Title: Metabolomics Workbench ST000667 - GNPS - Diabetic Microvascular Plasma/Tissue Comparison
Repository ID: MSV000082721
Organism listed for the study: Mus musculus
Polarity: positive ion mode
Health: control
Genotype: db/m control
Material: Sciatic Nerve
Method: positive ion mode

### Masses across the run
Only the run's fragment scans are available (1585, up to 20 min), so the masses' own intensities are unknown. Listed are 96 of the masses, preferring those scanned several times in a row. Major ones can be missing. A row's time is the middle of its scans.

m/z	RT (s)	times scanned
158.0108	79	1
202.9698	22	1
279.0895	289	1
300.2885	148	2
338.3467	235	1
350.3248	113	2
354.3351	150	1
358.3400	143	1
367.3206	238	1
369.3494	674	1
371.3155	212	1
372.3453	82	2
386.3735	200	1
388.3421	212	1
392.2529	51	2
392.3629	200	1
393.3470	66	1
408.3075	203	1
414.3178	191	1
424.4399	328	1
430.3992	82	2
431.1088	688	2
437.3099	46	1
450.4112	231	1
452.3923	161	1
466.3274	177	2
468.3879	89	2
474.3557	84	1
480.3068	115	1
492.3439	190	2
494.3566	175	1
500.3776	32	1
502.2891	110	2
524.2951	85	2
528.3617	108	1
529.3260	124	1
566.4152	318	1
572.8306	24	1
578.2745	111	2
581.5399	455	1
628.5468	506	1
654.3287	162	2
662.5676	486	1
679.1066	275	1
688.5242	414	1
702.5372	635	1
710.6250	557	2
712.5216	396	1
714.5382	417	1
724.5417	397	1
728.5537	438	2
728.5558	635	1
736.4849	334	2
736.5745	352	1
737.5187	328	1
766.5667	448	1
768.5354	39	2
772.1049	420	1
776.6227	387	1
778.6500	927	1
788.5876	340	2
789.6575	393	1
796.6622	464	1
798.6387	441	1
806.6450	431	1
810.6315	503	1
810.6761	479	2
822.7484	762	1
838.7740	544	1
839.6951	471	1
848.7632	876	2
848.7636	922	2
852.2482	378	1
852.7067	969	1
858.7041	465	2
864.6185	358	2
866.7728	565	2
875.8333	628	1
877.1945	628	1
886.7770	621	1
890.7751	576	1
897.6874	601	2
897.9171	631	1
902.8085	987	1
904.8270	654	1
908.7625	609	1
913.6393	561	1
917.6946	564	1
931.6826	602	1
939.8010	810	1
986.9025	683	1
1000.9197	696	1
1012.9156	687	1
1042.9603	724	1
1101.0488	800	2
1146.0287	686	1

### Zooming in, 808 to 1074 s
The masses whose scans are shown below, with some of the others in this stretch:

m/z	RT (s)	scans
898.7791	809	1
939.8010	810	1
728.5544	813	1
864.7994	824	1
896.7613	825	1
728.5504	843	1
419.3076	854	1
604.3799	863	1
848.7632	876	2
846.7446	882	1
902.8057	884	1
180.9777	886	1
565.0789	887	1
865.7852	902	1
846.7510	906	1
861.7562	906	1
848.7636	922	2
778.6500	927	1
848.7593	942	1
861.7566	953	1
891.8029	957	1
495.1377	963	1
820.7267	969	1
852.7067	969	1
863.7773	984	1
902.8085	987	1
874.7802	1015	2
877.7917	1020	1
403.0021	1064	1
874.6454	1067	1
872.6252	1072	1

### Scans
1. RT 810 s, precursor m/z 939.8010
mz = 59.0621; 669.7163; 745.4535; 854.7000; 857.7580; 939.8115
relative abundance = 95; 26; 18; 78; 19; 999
Tentative composition C59H107N2O6+. This ion alone may not settle the call.

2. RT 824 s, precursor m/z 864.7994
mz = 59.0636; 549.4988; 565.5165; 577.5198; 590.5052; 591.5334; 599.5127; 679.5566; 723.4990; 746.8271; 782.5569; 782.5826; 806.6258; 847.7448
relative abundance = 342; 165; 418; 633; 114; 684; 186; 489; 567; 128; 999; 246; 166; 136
[M+NH4]+ of TG 51:1, C54H102O6 (rule-based lipid annotation).
Peaks:
  565.5165 C36H69O4+
  577.5198 C37H69O4+
  591.5334 C38H71O4+

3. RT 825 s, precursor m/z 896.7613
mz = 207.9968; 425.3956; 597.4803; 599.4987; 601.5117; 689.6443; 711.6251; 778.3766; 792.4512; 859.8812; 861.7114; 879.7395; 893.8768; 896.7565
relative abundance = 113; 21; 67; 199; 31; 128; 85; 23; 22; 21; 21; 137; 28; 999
The ion is best explained as C57H102NO6+.
Peaks:
  597.4803 C38H63NO4+•
  601.5117 C38H67NO4+•
  689.6443 C45H85O4+
  711.6251 C47H83O4+ loss of C10H19NO2
  879.7395 C57H99O6+ loss of NH3

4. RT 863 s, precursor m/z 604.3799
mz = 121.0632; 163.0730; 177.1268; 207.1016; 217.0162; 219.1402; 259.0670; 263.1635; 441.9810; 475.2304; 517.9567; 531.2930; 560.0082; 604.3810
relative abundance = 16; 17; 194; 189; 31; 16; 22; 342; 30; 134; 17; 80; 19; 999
Cc1cc(CCC(=O)OCCOCCOCCOC(=O)CCc2cc(C)c(O)c(C(C)(C)C)c2)cc(C(C)(C)C)c1O or a close isomer (C34H50O8, [M+NH4]+). Likely class: Benzene and substituted derivatives.
Peaks:
  177.1268 C12H17O+
  207.1016 C12H15O3+
  263.1635 C16H23O3+
  475.2304 C26H35O8+ loss of C8H19N
  531.2930 C30H43O8+ loss of C4H11N
  604.3810 precursor
Ranked candidates for C34H50O8 [M+NH4]+:
  Cc1cc(CCC(=O)OCCOCCOCCOC(=O)CCc2cc(C)c(O)c(C(C)(C)C)c2)cc(C(C)(C)C)c1O (0.40)
  Cc1cc(O)c(C(C)(C)C)cc1CCC(=O)OCCOCCOCCOC(=O)CCc1cc(C(C)(C)C)c(O)cc1C (0.05)
  other (0.55)

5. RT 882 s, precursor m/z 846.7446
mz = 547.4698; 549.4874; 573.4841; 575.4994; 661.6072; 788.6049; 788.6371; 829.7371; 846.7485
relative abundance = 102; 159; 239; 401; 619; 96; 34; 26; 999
Lipid: TG 50:3 (C53H96O6, [M+NH4]+). Only the total of carbons and double bonds is known.
Peaks:
  547.4698 C35H63O4+
  549.4874 C35H65O4+
  846.7485 precursor

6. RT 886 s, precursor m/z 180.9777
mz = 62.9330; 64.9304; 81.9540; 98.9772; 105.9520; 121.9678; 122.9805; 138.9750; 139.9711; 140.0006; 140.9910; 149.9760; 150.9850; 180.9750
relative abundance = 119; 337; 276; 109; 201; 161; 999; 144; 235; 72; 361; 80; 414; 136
Reads as inorganic or metal-containing ion.

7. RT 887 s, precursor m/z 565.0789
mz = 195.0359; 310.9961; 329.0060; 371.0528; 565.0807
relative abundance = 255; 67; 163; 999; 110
Formula candidates: C27H22N2O8PS+, score 0.09.

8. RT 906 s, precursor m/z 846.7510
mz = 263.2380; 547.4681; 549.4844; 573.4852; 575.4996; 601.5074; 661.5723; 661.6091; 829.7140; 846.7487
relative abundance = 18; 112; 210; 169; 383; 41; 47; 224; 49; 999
triacylglycerol; TG 50:3; C53H96O6; [M+NH4]+.
Peaks:
  263.2380 C18H31O+
  573.4852 C37H65O4+
  601.5074 C38H67NO4+•
  661.6091 C43H81O4+ loss of C10H19NO2
  846.7487 precursor

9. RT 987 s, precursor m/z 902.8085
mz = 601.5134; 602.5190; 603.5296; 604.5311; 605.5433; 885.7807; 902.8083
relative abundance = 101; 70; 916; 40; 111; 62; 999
Level 3: TG 54:3 | C57H104O6 | [M+NH4]+.
Peaks:
  602.5190 C38H68NO4+
  605.5433 C38H71NO4+•
  902.8083 precursor

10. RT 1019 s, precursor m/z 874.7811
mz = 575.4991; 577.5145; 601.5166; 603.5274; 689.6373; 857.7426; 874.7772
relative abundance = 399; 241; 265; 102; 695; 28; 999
The ion is best explained as C55H104NO6+.
Peaks:
  601.5166 C39H69O4+
  603.5274 C38H69NO4+•
  689.6373 C44H83NO4+•
  874.7772 precursor

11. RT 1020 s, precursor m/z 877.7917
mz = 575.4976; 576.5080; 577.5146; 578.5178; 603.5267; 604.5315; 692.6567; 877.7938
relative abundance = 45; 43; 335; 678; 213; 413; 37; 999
Tentative composition C55H106NO6+. What was isolated is the M+1 isotope of that ion.

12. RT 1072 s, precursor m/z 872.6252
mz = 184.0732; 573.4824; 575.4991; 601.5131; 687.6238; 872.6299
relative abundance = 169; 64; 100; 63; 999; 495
[M+H]+ of PS 42:2, C48H90NO10P.
Peaks:
  184.0732 C5H15NO4P+
  872.6299 precursor

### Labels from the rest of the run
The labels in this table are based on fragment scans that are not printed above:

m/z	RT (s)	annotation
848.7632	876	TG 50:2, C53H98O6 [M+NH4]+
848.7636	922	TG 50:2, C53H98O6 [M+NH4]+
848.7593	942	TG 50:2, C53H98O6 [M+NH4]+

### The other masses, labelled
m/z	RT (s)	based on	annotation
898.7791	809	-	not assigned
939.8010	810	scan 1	tentatively C59H107N2O6+
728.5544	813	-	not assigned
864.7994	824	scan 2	TG 51:1, C54H102O6 [M+NH4]+
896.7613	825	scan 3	C57H102NO6+
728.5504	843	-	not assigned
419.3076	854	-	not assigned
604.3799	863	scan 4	Cc1cc(CCC(=O)OCCOCCOCCOC(=O)CCc2cc(C)c(O)c(C(C)(C)C)c2)cc(C(C)(C)C)c1O or an isomer, C34H50O8 [M+NH4]+, usually a lab contaminant
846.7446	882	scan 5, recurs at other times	TG 50:3, C53H96O6 [M+NH4]+ (perhaps background, or a peak's tail)
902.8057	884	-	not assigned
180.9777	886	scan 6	probably an inorganic or metal-containing ion
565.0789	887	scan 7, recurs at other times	not assigned (perhaps background, or a peak's tail)
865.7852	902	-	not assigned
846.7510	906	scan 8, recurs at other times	TG 50:3, C53H96O6 [M+NH4]+ (perhaps background, or a peak's tail)
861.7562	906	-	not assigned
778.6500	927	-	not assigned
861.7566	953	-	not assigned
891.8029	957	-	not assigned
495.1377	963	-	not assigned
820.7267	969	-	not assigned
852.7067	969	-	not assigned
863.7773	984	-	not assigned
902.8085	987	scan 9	TG 54:3, C57H104O6 [M+NH4]+
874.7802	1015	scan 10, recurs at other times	C55H104NO6+ (perhaps background, or a peak's tail)
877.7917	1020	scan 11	perhaps an isotope peak of C55H106NO6+
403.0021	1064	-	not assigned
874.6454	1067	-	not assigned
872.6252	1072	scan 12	PS 42:2, C48H90NO10P [M+H]+